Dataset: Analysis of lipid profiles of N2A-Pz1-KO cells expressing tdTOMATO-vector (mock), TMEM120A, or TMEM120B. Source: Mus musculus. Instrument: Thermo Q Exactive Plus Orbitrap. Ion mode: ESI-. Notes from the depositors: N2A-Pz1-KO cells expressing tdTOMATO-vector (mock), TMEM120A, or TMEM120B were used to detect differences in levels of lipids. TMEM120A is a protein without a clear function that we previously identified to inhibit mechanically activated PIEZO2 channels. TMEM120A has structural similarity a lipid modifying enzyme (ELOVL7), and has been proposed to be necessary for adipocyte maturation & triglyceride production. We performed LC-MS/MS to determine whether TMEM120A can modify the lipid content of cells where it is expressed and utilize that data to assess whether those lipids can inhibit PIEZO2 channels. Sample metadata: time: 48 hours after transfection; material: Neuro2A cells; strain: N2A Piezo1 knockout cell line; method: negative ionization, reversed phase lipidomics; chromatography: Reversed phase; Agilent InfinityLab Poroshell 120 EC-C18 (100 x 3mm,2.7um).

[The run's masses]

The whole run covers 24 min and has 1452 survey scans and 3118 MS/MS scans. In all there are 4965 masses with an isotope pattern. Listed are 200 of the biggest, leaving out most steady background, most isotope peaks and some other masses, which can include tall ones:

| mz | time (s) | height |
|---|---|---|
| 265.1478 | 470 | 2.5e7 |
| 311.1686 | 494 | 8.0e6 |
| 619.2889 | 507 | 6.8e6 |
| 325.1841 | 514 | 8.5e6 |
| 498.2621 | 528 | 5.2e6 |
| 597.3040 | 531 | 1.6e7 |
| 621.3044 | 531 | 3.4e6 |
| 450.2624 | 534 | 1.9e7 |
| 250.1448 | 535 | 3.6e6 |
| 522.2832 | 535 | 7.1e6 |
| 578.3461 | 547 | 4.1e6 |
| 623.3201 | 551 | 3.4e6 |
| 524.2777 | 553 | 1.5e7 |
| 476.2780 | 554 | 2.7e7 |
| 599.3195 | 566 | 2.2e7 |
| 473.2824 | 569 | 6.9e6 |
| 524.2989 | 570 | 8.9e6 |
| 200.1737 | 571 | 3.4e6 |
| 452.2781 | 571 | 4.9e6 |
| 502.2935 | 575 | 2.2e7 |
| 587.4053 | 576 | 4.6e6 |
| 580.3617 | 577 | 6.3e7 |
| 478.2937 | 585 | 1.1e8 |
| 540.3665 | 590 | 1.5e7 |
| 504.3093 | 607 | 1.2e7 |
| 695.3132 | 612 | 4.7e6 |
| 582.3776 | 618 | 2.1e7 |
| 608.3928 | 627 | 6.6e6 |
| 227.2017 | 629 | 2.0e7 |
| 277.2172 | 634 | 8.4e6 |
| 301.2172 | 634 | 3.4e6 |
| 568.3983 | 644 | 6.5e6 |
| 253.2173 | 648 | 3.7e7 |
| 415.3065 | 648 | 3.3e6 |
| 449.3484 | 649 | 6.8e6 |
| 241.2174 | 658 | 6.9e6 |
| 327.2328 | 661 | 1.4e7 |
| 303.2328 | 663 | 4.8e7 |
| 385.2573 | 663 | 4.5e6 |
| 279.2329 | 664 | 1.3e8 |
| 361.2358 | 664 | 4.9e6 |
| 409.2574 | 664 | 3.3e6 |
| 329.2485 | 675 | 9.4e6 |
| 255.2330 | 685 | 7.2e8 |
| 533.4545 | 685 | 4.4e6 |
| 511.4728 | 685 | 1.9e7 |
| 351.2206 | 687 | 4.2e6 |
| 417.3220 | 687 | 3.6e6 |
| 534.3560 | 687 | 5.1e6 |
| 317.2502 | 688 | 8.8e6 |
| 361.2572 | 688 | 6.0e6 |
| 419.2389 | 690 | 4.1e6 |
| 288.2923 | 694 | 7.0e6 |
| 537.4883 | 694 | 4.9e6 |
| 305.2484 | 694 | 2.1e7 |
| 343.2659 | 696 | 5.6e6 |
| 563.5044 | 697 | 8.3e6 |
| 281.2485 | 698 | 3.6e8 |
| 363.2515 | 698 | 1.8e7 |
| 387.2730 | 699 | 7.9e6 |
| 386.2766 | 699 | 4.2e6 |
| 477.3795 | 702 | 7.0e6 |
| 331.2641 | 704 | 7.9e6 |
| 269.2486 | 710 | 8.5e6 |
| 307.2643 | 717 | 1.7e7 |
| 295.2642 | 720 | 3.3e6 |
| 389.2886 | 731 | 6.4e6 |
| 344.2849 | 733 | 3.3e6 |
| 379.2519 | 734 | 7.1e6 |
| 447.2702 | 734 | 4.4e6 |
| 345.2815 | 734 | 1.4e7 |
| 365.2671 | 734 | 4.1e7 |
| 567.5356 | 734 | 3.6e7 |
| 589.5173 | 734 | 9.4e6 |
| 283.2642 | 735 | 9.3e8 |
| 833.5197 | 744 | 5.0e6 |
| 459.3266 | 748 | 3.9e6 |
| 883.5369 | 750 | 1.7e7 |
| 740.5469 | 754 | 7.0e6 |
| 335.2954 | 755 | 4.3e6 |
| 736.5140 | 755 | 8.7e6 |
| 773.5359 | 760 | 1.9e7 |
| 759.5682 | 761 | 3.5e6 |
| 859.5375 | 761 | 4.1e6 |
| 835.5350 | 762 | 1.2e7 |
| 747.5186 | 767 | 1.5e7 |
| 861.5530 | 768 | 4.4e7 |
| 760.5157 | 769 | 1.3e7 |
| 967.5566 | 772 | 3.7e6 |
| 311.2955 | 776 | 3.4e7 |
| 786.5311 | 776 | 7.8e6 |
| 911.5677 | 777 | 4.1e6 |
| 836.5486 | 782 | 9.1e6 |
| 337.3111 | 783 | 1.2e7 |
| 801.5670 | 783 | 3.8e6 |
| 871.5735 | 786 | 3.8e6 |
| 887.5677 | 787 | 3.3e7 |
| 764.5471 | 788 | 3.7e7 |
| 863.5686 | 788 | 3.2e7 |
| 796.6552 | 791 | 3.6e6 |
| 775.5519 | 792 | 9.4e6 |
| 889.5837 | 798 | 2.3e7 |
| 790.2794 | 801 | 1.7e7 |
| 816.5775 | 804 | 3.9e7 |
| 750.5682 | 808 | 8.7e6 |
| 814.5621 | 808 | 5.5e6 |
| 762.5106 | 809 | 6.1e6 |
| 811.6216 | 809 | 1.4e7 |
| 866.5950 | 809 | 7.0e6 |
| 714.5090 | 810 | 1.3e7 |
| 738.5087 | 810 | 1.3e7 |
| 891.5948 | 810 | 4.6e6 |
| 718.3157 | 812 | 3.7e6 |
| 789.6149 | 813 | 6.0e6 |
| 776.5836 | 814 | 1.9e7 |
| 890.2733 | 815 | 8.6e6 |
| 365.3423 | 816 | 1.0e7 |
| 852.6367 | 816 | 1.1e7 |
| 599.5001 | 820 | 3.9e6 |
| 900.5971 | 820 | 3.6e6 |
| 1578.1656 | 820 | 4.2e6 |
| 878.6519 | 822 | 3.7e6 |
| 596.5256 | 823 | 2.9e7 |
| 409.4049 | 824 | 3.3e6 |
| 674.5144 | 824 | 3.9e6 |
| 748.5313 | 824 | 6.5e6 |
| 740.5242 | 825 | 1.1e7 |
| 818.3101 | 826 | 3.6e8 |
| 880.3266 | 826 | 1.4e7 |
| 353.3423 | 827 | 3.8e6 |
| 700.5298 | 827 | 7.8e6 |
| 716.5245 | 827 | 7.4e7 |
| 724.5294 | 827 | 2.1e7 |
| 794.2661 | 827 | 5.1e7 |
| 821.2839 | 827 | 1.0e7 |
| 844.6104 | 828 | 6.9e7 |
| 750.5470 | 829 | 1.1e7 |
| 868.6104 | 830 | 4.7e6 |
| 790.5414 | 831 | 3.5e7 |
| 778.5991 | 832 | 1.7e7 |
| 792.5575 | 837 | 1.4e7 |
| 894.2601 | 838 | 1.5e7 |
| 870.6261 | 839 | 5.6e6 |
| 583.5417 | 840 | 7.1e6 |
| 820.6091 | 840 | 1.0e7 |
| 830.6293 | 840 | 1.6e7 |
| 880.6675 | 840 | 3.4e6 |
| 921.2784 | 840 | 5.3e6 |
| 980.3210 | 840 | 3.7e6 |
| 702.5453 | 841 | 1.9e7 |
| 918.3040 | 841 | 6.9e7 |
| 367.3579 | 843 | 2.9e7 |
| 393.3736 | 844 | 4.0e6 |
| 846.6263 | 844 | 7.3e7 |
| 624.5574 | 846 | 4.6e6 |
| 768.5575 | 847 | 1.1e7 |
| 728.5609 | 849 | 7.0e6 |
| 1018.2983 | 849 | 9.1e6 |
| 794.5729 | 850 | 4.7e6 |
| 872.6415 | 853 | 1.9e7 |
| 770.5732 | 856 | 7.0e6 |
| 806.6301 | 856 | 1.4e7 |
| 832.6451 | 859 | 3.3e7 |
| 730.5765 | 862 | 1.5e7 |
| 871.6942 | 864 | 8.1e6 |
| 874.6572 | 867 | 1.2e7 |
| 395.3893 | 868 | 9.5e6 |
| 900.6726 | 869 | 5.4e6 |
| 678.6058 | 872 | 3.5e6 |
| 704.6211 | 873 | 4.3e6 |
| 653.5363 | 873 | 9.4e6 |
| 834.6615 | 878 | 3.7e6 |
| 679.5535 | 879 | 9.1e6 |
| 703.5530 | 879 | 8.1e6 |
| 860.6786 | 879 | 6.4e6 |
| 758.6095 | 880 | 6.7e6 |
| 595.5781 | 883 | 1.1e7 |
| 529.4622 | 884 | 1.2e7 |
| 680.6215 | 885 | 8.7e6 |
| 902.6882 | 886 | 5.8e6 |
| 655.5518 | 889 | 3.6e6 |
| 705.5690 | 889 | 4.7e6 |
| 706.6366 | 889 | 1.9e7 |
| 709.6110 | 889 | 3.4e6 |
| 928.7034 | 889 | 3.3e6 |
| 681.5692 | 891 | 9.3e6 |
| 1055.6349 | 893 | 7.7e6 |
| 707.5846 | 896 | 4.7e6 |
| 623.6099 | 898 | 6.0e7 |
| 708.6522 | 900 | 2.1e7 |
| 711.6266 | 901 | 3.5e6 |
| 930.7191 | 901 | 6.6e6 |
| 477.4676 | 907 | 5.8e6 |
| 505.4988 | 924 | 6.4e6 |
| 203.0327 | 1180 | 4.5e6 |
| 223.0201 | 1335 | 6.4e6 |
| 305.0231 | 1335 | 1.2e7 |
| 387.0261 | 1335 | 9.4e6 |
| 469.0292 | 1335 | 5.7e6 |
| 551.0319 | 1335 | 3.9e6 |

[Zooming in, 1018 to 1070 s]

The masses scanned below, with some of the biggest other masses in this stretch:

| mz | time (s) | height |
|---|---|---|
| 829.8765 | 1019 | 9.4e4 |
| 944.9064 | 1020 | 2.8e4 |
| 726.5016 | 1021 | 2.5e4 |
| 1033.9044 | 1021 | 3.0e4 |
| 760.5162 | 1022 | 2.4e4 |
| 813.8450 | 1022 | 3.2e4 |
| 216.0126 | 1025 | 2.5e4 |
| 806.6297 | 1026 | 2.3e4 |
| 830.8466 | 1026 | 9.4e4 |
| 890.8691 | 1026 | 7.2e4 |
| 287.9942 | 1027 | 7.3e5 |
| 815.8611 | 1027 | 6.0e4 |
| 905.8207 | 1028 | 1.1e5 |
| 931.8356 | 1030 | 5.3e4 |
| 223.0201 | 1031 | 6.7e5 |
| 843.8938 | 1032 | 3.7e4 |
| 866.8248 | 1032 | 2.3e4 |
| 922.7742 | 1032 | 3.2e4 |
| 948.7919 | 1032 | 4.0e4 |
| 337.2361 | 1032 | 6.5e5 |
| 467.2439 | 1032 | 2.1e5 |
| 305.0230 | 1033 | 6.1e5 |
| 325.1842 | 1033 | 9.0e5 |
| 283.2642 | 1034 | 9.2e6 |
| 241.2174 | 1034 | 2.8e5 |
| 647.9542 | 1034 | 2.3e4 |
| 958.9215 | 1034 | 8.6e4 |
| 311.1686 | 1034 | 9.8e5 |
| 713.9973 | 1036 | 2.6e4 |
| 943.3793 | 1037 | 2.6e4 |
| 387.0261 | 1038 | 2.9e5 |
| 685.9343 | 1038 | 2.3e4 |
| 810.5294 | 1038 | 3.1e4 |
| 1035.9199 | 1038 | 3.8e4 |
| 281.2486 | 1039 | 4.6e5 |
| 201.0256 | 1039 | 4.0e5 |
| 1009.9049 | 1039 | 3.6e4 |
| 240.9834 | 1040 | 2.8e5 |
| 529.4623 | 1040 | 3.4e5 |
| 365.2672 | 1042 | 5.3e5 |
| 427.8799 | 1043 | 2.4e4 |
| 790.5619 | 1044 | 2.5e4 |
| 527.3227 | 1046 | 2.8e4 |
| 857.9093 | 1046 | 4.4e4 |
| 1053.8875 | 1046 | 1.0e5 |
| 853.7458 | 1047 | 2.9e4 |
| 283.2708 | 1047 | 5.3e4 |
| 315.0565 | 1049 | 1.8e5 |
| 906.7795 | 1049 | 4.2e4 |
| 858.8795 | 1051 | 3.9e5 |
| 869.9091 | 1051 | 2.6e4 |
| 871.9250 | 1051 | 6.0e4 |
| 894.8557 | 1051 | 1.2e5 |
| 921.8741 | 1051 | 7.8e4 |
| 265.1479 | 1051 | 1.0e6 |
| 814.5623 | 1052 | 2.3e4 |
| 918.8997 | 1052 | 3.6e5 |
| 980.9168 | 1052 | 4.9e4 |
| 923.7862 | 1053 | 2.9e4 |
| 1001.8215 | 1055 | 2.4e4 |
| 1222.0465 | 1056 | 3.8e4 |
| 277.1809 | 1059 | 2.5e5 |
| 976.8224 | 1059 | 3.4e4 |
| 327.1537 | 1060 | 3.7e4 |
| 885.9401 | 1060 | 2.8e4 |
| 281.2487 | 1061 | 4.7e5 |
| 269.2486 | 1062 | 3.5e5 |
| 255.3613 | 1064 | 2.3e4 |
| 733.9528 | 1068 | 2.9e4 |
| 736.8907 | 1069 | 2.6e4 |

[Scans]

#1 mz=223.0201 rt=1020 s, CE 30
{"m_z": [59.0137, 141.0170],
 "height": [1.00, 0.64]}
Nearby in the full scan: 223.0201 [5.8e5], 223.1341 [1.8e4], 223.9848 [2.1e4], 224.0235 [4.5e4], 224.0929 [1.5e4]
Probably not a sample metabolite as such: salt cluster ion, C6H9O6Na2-.

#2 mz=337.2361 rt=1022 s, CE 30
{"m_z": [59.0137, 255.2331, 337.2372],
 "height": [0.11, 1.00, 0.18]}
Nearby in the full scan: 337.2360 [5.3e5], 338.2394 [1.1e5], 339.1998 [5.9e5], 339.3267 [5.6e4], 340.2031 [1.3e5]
Tentative composition C18H34NaO4-. This ion alone may not settle the call.
Peaks:
- m/z 59.0137 C2H3O2-
- m/z 255.2331 C16H31O2- loss of C2H3NaO2
- m/z 337.2372 C18H34NaO4- precursor

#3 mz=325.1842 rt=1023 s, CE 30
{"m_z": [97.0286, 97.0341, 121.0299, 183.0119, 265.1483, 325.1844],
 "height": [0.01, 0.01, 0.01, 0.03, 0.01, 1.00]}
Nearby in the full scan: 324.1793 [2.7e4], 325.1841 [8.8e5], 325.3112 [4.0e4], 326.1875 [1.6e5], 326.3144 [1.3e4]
Likely formula C18H30O3S ([M-H]-, ion C18H29O3S-). Likely class: Benzene and substituted derivatives. A better scan would help confirm this.
Peaks:
- m/z 97.0286 C5H5O2-
- m/z 121.0299 C7H5O2-
- m/z 183.0119 C8H7O3S-
- m/z 325.1844 C18H29O3S- precursor

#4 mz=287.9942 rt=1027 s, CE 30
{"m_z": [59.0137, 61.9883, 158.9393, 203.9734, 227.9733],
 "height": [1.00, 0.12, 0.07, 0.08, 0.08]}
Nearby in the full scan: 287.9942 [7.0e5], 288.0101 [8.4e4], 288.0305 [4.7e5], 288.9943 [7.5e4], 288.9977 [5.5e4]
Ranked ion formulas (unconfirmed): C6H11NO8PS- 0.10. By mass alone: 59.0137 C2H3O2-.

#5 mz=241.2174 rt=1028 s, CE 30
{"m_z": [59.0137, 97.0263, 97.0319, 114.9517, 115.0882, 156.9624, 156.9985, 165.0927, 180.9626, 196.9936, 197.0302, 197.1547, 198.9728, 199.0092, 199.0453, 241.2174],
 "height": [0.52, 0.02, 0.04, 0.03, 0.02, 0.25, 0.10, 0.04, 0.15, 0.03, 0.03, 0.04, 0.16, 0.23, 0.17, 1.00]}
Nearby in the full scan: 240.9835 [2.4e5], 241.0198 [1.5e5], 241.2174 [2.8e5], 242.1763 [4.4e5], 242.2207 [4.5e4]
Likely formula C15H30O2 ([M-H]-, ion C15H29O2-). The spectrum may be mixed.

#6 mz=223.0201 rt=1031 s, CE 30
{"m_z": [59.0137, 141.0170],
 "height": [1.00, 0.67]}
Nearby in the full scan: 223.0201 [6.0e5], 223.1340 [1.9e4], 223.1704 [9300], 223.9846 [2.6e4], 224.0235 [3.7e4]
Probably not a sample metabolite as such: salt cluster ion, C6H9O6Na2-.

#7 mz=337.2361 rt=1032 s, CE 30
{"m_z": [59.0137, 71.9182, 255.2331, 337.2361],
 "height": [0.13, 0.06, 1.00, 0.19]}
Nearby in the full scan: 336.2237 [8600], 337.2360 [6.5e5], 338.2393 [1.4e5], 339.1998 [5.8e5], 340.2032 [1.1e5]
Tentative composition C18H34NaO4-. This ion alone may not settle the call.
Peaks:
- m/z 59.0137 C2H3O2-
- m/z 255.2331 C16H31O2- loss of C2H3NaO2
- m/z 337.2361 C18H34NaO4- precursor

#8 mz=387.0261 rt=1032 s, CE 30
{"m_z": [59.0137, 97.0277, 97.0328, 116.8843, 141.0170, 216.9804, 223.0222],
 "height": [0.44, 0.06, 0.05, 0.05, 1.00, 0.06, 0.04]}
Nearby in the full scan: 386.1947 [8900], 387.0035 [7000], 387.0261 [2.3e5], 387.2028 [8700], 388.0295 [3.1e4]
Probably not a sample metabolite as such: salt cluster ion, C10H15O10Na4-.

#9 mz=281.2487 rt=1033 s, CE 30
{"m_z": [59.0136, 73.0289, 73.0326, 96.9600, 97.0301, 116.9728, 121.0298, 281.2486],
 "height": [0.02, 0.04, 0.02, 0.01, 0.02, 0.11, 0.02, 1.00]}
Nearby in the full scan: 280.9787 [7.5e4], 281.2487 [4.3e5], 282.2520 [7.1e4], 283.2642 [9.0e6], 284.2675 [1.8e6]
Tentative composition C18H33O2-.

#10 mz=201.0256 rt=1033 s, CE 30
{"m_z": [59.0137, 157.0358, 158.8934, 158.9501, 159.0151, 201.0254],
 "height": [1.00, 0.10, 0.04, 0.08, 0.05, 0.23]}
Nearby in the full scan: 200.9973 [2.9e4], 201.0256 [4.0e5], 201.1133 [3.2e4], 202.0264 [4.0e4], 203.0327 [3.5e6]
Ranked ion formulas (unconfirmed): C5H5N4O5- 0.22. Precursor loses CO2 to 157.0358.

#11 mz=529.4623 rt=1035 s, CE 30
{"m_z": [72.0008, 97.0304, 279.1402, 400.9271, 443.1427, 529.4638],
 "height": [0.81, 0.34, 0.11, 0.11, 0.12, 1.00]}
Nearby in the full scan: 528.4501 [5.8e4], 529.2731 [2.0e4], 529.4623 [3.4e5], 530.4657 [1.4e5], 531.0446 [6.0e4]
Ranked ion formulas (unconfirmed): C35H61O3- 0.70. The first would be C35H62O3 as [M-H]-. By mass alone: 97.0304 C5H5O2-.

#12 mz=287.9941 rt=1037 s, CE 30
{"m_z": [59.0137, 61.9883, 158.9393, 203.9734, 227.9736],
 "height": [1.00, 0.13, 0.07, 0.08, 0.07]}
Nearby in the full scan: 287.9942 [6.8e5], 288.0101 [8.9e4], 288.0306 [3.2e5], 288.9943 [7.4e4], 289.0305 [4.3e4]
Ranked ion formulas (unconfirmed): C6H11NO8PS- 0.09. By mass alone: 59.0137 C2H3O2-.

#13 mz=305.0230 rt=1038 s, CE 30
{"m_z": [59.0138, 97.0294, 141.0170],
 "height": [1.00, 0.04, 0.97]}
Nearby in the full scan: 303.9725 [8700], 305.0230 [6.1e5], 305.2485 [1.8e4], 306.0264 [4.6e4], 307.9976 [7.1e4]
Probably not a sample metabolite as such: salt cluster ion, C8H12O8Na3-.

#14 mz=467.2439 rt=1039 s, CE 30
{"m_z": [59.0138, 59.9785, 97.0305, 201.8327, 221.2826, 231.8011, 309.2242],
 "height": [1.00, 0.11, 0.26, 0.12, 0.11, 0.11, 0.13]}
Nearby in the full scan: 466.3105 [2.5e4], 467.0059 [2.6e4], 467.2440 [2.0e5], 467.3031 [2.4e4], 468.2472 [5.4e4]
Ranked ion formulas (unconfirmed): C28H35O6- 0.71. The first would be C28H36O6 as [M-H]-. If C28H35O6-: fragment formulas: 309.2242 C22H29O-, 97.0305 C5H5O2-, 59.0138 C2H3O2-.

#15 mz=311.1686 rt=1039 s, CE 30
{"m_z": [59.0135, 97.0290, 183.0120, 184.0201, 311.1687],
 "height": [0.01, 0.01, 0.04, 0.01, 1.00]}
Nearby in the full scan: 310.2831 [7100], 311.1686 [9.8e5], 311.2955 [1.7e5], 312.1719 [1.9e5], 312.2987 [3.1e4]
Likely formula C17H28O3S ([M-H]-, ion C17H27O3S-).
Peaks:
- m/z 59.0135 C2H3O2-
- m/z 97.0290 C5H5O2-
- m/z 183.0120 C8H7O3S-
- m/z 184.0201 C8H8O3S-•
- m/z 311.1687 C17H27O3S- precursor
Candidates for C17H28O3S [M-H]-, with the chance of each:
- 4-undecan-3-ylbenzenesulfonic acid, CCCCCCCCC(CC)c1ccc(S(=O)(=O)O)cc1 22%
- 4-undecylbenzenesulfonic acid, CCCCCCCCCCCc1ccc(S(=O)(=O)O)cc1 7%
- other 71%

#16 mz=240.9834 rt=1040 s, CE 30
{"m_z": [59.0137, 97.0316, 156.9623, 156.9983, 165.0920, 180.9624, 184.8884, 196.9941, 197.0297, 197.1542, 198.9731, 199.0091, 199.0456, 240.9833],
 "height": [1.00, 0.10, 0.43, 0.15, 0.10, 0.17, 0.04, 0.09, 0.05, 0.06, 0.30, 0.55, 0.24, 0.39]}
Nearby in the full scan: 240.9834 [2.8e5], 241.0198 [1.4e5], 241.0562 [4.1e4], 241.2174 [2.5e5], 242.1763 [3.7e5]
Unassigned. The spectrum may be mixed.

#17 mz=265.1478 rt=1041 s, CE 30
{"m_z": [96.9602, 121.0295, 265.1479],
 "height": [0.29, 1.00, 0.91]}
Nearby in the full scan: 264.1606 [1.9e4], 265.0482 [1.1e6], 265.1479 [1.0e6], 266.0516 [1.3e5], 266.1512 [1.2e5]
The ion is C12H25O4S-. The spectrum may be mixed.

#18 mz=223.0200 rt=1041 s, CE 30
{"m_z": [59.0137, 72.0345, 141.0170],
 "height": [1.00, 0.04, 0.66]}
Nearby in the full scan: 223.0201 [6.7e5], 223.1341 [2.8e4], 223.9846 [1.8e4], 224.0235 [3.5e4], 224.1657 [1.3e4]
Probably not a sample metabolite as such: salt cluster ion, C6H9O6Na2-.

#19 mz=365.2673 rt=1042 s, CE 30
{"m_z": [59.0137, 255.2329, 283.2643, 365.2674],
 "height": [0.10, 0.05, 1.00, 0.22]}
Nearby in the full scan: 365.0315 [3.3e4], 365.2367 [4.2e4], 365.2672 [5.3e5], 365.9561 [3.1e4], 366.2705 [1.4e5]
Ranked ion formulas (unconfirmed): C20H36F3O2- 0.21. By mass alone: 59.0137 C2H3O2-.

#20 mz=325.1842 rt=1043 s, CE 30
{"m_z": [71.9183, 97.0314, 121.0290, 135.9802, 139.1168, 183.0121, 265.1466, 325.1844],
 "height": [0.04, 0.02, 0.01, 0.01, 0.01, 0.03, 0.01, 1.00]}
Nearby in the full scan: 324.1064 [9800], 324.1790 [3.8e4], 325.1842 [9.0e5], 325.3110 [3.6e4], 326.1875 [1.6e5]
The ion is C18H29O3S-. A better scan would help confirm this.

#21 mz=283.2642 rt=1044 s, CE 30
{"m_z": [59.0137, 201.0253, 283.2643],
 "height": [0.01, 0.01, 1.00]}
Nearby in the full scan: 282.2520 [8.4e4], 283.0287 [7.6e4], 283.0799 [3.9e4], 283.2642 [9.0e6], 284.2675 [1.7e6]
The ion is C18H35O2-.

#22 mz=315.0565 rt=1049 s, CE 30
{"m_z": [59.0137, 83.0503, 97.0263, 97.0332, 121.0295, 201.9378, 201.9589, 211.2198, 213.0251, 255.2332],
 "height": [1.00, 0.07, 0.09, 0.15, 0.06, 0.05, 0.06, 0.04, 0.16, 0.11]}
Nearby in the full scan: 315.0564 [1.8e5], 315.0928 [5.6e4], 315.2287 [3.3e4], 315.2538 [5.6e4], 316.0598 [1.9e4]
Ranked ion formulas (unconfirmed): C13H17O5P2- 0.31. By mass alone: 59.0137 C2H3O2-. The spectrum may be mixed.

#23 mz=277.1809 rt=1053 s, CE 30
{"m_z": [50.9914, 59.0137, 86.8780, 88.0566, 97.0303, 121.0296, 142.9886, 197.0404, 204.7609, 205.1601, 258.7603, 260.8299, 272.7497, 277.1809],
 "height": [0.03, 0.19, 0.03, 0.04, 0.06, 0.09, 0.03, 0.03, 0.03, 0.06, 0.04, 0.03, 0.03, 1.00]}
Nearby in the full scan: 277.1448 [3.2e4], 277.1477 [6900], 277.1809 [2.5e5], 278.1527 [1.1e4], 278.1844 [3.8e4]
Tentative composition C17H25O3-.
Peaks:
- m/z 59.0137 C2H3O2-
- m/z 97.0303 C5H5O2-
- m/z 121.0296 C7H5O2-
- m/z 205.1601 C14H21O- loss of C3H4O2
- m/z 277.1809 C17H25O3- precursor

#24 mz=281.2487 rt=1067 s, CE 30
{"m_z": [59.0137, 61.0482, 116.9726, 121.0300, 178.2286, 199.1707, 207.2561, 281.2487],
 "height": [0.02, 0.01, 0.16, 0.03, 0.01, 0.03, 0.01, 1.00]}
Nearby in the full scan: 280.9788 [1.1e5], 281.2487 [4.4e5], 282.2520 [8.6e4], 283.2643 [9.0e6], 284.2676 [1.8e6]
Tentative composition C18H33O2-.

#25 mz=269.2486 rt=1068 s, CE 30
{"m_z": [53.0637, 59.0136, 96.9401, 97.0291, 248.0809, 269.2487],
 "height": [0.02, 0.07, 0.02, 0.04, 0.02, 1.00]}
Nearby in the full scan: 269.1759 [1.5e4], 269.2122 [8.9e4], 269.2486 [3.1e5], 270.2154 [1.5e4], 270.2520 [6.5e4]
Tentative composition C17H33O2-.

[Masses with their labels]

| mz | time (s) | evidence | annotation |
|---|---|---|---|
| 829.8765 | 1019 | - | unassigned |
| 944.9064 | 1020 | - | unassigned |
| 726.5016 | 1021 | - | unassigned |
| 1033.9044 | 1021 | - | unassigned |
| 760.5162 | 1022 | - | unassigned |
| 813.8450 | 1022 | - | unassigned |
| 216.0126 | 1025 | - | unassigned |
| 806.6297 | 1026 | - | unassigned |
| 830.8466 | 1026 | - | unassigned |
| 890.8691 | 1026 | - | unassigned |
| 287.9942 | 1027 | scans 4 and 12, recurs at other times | unassigned (perhaps background, or a peak's tail) |
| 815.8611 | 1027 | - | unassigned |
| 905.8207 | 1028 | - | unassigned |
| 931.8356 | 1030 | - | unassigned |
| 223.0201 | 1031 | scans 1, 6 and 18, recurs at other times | probably a salt cluster ion (perhaps background, or a peak's tail) |
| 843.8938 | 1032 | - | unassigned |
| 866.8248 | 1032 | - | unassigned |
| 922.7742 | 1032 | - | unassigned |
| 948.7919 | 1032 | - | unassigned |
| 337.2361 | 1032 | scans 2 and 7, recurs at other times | tentatively C18H34NaO4- (perhaps background, or a peak's tail) |
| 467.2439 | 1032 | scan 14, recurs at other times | unassigned (perhaps background, or a peak's tail) |
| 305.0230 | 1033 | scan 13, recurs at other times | probably a salt cluster ion (perhaps background, or a peak's tail) |
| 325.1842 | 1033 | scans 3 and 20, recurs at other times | probably C18H30O3S [M-H]- (perhaps background, or a peak's tail) |
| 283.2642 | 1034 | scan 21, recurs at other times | probably C18H35O2- (perhaps background, or a peak's tail) |
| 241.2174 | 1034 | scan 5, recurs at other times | probably C15H30O2 [M-H]- (the spectrum may be mixed) (perhaps background, or a peak's tail) |
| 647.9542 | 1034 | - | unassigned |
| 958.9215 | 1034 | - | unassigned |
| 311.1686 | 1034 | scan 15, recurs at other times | probably C17H28O3S [M-H]- (perhaps background, or a peak's tail) |
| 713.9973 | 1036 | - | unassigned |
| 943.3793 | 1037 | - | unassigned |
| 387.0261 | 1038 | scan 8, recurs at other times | probably a salt cluster ion (perhaps background, or a peak's tail) |
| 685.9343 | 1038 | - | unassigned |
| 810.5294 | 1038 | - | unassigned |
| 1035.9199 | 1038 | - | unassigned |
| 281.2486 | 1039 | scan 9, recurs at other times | tentatively C18H33O2- (perhaps background, or a peak's tail) |
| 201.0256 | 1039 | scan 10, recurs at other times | unassigned (perhaps background, or a peak's tail) |
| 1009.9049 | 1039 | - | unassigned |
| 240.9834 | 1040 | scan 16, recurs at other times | unassigned (perhaps background, or a peak's tail) |
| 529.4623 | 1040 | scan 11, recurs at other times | unassigned (perhaps background, or a peak's tail) |
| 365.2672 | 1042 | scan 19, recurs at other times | unassigned (perhaps background, or a peak's tail) |
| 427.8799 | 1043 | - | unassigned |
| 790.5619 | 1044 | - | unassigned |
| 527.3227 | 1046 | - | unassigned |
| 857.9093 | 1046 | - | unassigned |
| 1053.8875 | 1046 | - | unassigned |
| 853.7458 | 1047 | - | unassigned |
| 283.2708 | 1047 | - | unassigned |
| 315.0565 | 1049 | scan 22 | unassigned |
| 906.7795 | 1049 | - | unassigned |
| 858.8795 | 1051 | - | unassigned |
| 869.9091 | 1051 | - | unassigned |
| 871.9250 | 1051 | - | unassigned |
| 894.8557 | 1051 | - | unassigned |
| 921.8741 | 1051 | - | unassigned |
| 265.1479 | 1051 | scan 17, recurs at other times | probably C12H25O4S- (the spectrum may be mixed) (perhaps background, or a peak's tail) |
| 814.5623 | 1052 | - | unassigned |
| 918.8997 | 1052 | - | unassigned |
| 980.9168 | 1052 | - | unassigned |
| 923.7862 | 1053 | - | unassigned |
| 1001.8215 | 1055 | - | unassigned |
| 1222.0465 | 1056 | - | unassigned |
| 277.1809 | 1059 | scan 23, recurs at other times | tentatively C17H25O3- (perhaps background, or a peak's tail) |
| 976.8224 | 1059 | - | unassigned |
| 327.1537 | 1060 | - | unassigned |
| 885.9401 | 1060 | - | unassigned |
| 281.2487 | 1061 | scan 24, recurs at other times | tentatively C18H33O2- (perhaps background, or a peak's tail) |
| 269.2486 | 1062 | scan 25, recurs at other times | tentatively C17H33O2- (perhaps background, or a peak's tail) |
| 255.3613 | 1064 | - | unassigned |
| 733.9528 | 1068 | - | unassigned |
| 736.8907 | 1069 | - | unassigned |